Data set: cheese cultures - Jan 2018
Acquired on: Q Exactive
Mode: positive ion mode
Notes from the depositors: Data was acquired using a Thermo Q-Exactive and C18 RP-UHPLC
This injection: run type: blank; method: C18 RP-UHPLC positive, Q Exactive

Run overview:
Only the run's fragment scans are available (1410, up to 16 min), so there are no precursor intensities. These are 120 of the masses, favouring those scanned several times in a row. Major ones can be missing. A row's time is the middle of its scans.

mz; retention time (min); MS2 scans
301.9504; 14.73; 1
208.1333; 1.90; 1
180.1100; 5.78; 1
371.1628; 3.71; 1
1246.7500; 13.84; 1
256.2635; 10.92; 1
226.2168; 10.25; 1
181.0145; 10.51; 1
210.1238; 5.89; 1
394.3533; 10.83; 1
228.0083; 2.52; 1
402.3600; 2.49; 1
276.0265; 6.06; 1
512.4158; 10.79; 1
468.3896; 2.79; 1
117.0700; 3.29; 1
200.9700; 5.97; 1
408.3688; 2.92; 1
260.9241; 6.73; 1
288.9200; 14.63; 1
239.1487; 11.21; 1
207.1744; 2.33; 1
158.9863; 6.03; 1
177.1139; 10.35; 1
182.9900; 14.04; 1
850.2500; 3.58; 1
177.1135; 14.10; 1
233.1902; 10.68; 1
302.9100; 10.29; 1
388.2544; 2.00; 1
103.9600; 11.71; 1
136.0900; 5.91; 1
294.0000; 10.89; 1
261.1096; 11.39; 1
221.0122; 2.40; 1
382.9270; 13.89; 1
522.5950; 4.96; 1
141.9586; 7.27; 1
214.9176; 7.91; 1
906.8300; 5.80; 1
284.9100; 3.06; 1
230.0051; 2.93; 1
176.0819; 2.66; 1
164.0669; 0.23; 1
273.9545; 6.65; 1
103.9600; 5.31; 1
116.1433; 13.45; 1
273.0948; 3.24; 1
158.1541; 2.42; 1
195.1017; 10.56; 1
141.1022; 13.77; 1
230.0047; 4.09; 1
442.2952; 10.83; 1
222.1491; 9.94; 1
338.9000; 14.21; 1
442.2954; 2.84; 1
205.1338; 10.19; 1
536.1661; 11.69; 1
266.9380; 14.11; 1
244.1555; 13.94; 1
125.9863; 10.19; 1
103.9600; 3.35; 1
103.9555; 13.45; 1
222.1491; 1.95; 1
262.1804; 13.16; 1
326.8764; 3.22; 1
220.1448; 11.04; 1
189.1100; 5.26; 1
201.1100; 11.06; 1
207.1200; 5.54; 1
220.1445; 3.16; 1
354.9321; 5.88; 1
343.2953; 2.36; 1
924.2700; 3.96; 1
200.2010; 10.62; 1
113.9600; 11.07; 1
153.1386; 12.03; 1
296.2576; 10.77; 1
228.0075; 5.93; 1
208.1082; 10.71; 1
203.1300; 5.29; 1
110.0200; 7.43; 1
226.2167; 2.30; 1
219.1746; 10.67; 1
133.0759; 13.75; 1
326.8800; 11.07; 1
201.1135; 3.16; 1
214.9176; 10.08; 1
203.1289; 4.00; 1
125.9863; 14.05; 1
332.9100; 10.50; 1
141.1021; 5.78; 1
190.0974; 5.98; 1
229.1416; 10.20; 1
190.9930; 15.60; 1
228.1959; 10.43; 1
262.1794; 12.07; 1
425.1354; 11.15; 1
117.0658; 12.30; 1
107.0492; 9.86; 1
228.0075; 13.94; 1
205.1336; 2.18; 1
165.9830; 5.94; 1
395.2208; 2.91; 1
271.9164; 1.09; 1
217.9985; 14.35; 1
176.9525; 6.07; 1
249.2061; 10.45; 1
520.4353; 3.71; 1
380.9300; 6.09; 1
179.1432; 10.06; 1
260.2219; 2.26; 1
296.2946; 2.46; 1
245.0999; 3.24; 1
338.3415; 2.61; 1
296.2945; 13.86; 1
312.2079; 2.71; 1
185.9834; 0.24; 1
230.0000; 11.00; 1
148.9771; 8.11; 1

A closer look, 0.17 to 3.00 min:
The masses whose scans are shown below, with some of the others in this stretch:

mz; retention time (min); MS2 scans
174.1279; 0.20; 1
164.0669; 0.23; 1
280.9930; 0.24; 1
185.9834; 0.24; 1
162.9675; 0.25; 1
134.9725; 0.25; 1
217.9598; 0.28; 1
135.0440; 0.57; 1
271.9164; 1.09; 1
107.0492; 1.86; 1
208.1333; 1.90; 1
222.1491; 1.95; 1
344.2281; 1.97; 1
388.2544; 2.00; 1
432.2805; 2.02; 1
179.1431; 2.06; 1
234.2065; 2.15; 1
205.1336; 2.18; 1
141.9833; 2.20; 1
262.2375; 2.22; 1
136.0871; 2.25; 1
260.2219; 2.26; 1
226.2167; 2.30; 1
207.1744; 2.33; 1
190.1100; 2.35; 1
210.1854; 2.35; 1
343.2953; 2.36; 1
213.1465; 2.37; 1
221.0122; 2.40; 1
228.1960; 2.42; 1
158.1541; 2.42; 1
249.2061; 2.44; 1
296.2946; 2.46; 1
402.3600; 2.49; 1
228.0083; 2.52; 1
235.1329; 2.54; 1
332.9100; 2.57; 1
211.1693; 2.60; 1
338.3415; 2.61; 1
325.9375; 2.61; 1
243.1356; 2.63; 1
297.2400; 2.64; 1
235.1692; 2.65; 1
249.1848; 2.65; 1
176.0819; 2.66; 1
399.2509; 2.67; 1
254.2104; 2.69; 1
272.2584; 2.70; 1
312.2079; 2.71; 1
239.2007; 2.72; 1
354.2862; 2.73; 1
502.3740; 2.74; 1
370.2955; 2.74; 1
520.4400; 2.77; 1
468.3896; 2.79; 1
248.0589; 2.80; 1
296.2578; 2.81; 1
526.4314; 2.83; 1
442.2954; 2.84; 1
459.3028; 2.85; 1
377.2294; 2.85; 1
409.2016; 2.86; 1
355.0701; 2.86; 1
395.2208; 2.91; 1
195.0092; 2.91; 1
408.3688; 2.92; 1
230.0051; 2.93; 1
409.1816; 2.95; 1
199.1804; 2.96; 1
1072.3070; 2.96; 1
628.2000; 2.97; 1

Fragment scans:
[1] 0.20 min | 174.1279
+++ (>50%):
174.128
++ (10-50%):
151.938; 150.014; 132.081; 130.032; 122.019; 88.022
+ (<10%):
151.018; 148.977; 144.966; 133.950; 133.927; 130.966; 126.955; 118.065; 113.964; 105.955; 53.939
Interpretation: Tentative composition C12H16N+. This spectrum alone may not be enough to confirm it.

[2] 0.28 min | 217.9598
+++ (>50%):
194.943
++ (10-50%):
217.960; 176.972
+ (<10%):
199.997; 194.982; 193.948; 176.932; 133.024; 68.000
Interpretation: Reads as inorganic or metal-containing ion. (p = 0.80)

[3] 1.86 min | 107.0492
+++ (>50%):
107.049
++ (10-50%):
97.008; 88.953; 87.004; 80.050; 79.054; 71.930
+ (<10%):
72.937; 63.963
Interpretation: Tentative composition C7H7O+.

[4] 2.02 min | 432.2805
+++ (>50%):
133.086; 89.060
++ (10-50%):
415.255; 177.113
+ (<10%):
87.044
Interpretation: [M+NH4]+ of C18H38O10: Nonaethylene glycol, OCCOCCOCCOCCOCCOCCOCCOCCOCCO, or an isomer much like it. (p = 0.94). Likely class: Organooxygen compounds.
Ranked candidates for C18H38O10 [M+NH4]+:
0.44 Nonaethylene glycol, OCCOCCOCCOCCOCCOCCOCCOCCOCCO
0.56 not listed
Fragment ions:
87.044 C4H7O2+
89.060 C4H9O2+
133.086 C6H13O3+
177.113 C8H17O4+
415.255 C18H39O10+ (NH3 lost)

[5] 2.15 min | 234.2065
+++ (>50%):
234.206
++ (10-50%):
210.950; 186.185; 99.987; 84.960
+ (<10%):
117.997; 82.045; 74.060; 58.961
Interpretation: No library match. Tentative formulas, best first: C12H28NO3+ 0.15.

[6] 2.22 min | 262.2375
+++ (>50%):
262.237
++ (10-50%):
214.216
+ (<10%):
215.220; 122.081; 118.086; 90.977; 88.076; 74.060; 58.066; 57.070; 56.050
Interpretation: Composition C14H32NO3+; not identified further. (p = 0.98).
Fragment ions:
56.050 C3H6N+
57.070 C4H9+
58.066 C3H8N+
74.060 C3H8NO+
88.076 C4H10NO+
118.086 C5H12NO2+
122.081 C4H12NO3+
214.216 C13H28NO+ (CH4O2 lost)
262.237 C14H32NO3+ (precursor)

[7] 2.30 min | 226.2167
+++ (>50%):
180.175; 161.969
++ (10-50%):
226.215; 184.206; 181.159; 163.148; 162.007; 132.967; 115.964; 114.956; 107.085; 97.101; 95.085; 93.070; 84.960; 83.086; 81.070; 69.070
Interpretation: Tentative composition C14H28NO+. (p = 0.60).
Fragment ions:
69.070 C5H9+
81.070 C6H9+
83.086 C6H11+
93.070 C7H9+
95.085 C7H11+
97.101 C7H13+
107.085 C8H11+
163.148 C12H19+
180.175 C12H22N+ (C2H6O lost)
181.159 C12H21O+ (C2H7N lost)
184.206 C12H26N+ (C2H2O lost)
226.215 C14H28NO+ (precursor)

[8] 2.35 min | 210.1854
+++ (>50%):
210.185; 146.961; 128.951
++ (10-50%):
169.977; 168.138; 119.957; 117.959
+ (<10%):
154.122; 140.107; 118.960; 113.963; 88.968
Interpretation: Reads as inorganic or metal-containing ion. (p = 0.80)

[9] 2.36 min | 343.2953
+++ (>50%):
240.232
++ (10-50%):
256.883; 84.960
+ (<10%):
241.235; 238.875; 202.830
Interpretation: Composition C19H39N2O3+; not identified further. (p = 1.00). Likely class: Carboxylic acids and derivatives.
Fragment ions:
240.232 C15H30NO+

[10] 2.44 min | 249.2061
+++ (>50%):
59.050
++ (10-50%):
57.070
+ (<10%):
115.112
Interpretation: Likely formula C13H28O4 ([M+H]+, ion C13H29O4+). (p = 0.99). Likely class: Organooxygen compounds.
Ranked candidates for C13H28O4 [M+H]+:
0.11 Tri(propylene glycol) butyl ether, CCCCOCC(C)OCC(C)OCC(C)O
0.04 2-[2-(2-butoxypropoxy)propoxy]propan-1-ol, CCCCOC(C)COC(C)COC(C)CO
0.03 3-[3-(3-butoxypropoxy)propoxy]propan-1-ol, CCCCOCCCOCCCOCCCO
0.82 not listed
Fragment ions:
57.070 C4H9+
59.050 C3H7O+
115.112 C7H15O+

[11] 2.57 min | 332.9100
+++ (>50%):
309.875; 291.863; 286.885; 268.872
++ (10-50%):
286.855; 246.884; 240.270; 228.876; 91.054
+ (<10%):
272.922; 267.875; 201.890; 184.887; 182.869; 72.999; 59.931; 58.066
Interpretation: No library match. No confident formula.

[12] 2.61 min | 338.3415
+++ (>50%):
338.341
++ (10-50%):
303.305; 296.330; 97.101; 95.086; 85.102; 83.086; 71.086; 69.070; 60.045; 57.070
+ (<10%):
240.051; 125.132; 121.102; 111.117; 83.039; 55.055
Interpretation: Composition C22H44NO+; not identified further. (p = 1.00).
Fragment ions:
55.055 C4H7+
57.070 C4H9+
60.045 C2H6NO+
69.070 C5H9+
71.086 C5H11+
83.086 C6H11+
85.102 C6H13+
95.086 C7H11+
97.101 C7H13+
111.117 C8H15+
121.102 C9H13+
125.132 C9H17+
296.330 C20H42N+ (C2H2O lost)
303.305 C22H39+ (H2O + NH3 lost)
338.341 C22H44NO+ (precursor)

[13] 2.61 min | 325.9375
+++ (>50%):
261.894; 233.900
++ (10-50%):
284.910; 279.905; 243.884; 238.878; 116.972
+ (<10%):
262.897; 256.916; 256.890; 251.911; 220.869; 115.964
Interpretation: Reads as inorganic or metal-containing ion. (p = 0.80)

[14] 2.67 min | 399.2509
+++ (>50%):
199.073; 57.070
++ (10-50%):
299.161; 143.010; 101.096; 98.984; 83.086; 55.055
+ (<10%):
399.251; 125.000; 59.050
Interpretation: Tentatively Tri(butoxyethyl)phosphate, CCCCOCCOP(=O)(OCCOCCCC)OCCOCCCC (C18H39O7P, [M+H]+). (p = 0.50). Likely class: Organic phosphoric acids and derivatives.
Ranked candidates for C18H39O7P [M+H]+:
0.50 Tri(butoxyethyl)phosphate, CCCCOCCOP(=O)(OCCOCCCC)OCCOCCCC
0.50 not listed
Fragment ions:
55.055 C4H7+
57.070 C4H9+
59.050 C3H7O+
83.086 C6H11+
98.984 H4O4P+
101.096 C6H13O+
125.000 C2H6O4P+
143.010 C2H8O5P+
199.073 C6H16O5P+
299.161 C12H28O6P+
399.251 C18H40O7P+ (precursor)

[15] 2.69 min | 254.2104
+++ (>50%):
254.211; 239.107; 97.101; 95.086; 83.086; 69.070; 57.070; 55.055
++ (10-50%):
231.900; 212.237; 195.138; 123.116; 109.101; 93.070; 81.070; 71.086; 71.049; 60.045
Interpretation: Tentative composition C15H28NO2+. (p = 0.81).
Fragment ions:
55.055 C4H7+
57.070 C4H9+
60.045 C2H6NO+
69.070 C5H9+
71.049 C4H7O+
71.086 C5H11+
81.070 C6H9+
83.086 C6H11+
93.070 C7H9+
95.086 C7H11+
97.101 C7H13+
109.101 C8H13+
123.116 C9H15+
195.138 C12H19O2+ (C3H9N lost)
254.211 C15H28NO2+ (precursor)

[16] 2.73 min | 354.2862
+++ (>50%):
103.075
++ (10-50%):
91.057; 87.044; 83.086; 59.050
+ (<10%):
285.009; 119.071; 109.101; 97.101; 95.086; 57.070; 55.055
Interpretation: Likely formula C17H36O6 ([M+NH4]+, ion C17H40NO6+). (p = 0.82).
Ranked candidates for C17H36O6 [M+NH4]+:
0.18 CCCCOCCOCCOCOCCOCCOCCCC
0.05 CC(C)COCCOCCOCOCCOCCOCC(C)C
0.77 not listed
Fragment ions:
55.055 C4H7+
57.070 C4H9+
59.050 C3H7O+
83.086 C6H11+
87.044 C4H7O2+
95.086 C7H11+
97.101 C7H13+
103.075 C5H11O2+
109.101 C8H13+
119.071 C5H11O3+

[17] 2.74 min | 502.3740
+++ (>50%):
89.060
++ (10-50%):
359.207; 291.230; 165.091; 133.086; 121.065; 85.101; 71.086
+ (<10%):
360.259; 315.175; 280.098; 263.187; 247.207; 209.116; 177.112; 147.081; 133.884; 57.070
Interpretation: Likely formula C27H48O7 ([M+NH4]+, ion C27H52NO7+). (p = 0.95). Likely class: Benzene and substituted derivatives.
Ranked candidates for C27H48O7 [M+NH4]+:
0.21 CCCCCCC(C)(C)c1ccc(OCCOCCOCCOCCOCCOCCO)cc1
0.14 CCCCCCCCCc1ccc(OCCOCCOCCOCCOCCOCCO)cc1
0.65 not listed
Fragment ions:
57.070 C4H9+
71.086 C5H11+
85.101 C6H13+
121.065 C8H9O+
147.081 C10H11O+
165.091 C10H13O2+
209.116 C12H17O3+
359.207 C18H31O7+

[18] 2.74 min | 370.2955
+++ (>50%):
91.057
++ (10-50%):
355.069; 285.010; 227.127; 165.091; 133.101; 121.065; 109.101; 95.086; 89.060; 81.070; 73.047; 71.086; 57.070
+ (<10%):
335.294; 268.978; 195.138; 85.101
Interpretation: Likely formula C21H36O4 ([M+NH4]+, ion C21H40NO4+). (p = 0.90). Likely class: Phenol ethers.
Ranked candidates for C21H36O4 [M+NH4]+:
0.12 CCCCCCC(C)(C)c1ccc(OCCOCCOCCO)cc1
0.88 not listed
Fragment ions:
57.070 C4H9+
71.086 C5H11+
81.070 C6H9+
85.101 C6H13+
95.086 C7H11+
109.101 C8H13+
121.065 C8H9O+
133.101 C10H13+
165.091 C10H13O2+
195.138 C12H19O2+
227.127 C12H19O4+

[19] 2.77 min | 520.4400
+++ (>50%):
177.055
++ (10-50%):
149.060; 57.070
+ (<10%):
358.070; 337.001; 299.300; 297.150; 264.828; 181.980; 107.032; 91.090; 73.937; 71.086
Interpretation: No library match. Tentative formulas, best first: C29H62NO4S+ 0.52. If right, neutral C29H61NO4S, [M+H]+. Assuming C29H62NO4S+: fragment formulas: 71.086 C5H11+, 57.070 C4H9+.

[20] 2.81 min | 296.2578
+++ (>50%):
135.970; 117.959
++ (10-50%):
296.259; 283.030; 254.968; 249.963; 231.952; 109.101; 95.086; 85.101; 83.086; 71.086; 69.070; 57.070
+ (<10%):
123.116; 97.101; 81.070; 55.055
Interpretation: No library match. No confident formula.

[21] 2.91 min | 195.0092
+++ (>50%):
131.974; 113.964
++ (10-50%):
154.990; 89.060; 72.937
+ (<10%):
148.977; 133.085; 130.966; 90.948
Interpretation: Reads as inorganic or metal-containing ion. (p = 0.80)

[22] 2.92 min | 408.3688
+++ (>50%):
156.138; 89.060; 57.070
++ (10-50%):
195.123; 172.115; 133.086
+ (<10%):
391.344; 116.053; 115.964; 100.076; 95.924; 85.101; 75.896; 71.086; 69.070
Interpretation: Composition C22H50NO5+; not identified further. (p = 0.99). Likely class: Organooxygen compounds.
Fragment ions:
57.070 C4H9+
69.070 C5H9+
71.086 C5H11+
85.101 C6H13+
156.138 C9H18NO+
195.123 C8H19O5+

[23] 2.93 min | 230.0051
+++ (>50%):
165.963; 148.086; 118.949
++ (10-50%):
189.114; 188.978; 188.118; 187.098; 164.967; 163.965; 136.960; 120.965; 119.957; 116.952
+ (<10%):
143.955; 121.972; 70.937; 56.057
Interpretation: Reads as inorganic or metal-containing ion. (p = 0.80)

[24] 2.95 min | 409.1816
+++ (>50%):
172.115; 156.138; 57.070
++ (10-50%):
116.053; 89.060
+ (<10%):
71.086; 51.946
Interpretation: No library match. No confident formula.

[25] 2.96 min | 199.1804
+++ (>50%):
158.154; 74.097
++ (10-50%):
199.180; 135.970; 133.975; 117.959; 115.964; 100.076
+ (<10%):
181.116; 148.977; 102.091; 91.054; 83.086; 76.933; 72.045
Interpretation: Composition C11H23N2O+; not identified further. (p = 0.94). Likely class: Organic carbonic acids and derivatives. This scan alone may not settle the call.
Fragment ions:
72.045 C3H6NO+
74.097 C4H12N+
83.086 C6H11+
91.054 C7H7+
100.076 C5H10NO+ (C6H13N lost)
102.091 C5H12NO+ (C6H11N lost)
158.154 C9H20NO+ (C2H3N lost)
199.180 C11H23N2O+ (precursor)

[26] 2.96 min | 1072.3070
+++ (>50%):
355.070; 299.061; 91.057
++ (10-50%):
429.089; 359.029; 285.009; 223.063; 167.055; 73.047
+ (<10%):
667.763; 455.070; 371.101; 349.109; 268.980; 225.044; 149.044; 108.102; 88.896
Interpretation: Reads as siloxane background ion. (p = 0.95)

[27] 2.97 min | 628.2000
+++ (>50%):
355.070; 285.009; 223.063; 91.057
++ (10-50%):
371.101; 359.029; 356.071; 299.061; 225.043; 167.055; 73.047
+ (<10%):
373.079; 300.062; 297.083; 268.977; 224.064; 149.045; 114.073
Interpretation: Reads as siloxane background ion. (p = 0.95)

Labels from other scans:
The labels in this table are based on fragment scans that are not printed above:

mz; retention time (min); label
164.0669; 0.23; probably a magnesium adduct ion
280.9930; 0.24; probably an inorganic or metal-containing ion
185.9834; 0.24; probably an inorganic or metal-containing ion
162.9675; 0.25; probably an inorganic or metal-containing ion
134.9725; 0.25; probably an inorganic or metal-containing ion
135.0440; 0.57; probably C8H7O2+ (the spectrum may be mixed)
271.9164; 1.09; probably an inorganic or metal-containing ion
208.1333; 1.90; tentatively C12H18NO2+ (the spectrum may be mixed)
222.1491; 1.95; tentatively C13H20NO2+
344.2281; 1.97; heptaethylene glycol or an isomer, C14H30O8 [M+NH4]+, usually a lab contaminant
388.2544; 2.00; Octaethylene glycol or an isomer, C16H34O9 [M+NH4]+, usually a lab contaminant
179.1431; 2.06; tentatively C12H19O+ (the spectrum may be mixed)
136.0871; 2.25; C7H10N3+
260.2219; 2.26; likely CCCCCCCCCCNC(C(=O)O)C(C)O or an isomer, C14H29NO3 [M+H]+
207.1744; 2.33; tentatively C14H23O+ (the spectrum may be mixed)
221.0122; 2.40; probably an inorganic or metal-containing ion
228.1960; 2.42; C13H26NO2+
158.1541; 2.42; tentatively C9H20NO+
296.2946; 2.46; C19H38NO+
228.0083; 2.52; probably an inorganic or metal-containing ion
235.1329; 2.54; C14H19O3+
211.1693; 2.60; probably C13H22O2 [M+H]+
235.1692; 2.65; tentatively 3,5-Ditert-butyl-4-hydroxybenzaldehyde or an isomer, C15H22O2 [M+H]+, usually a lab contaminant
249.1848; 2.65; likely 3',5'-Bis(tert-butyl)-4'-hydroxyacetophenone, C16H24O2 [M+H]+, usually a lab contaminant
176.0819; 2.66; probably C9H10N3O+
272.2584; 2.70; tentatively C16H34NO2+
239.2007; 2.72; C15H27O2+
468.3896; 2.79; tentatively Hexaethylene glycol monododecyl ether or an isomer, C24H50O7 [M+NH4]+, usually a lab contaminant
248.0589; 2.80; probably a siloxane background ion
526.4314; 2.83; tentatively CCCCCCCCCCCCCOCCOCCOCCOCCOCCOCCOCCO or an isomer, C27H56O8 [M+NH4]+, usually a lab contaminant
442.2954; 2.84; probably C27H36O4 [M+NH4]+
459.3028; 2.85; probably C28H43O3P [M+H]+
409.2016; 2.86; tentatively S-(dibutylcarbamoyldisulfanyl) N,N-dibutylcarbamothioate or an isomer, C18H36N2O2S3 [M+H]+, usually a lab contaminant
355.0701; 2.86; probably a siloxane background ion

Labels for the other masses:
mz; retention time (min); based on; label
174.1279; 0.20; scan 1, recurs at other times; tentatively C12H16N+ (perhaps background, or a peak's tail)
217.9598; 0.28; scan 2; probably an inorganic or metal-containing ion
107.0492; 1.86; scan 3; tentatively C7H7O+
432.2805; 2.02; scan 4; Nonaethylene glycol or an isomer, C18H38O10 [M+NH4]+, usually a lab contaminant
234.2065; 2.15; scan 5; no label
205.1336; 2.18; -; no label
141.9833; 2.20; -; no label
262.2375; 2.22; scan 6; C14H32NO3+
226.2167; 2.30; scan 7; tentatively C14H28NO+
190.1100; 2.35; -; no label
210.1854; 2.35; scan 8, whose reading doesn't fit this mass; no label
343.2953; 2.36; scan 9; C19H39N2O3+
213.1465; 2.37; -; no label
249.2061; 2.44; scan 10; probably C13H28O4 [M+H]+
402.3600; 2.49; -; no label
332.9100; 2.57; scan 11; no label
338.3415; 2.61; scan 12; C22H44NO+
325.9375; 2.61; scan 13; probably an inorganic or metal-containing ion
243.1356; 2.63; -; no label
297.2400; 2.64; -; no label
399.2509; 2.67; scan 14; tentatively Tri(butoxyethyl)phosphate, C18H39O7P [M+H]+, usually a lab contaminant
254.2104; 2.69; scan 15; tentatively C15H28NO2+
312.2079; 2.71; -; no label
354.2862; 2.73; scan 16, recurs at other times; probably C17H36O6 [M+NH4]+ (perhaps background, or a peak's tail)
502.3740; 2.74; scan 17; probably C27H48O7 [M+NH4]+
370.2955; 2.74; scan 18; probably C21H36O4 [M+NH4]+
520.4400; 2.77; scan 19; no label
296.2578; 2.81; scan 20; no label
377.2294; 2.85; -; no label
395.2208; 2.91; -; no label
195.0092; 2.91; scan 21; probably an inorganic or metal-containing ion
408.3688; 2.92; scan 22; C22H50NO5+
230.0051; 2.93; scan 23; probably an inorganic or metal-containing ion
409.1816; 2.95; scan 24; no label
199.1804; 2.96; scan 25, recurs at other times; probably C11H23N2O+ (perhaps background, or a peak's tail)
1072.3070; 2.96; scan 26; probably a siloxane background ion
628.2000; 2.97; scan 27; probably a siloxane background ion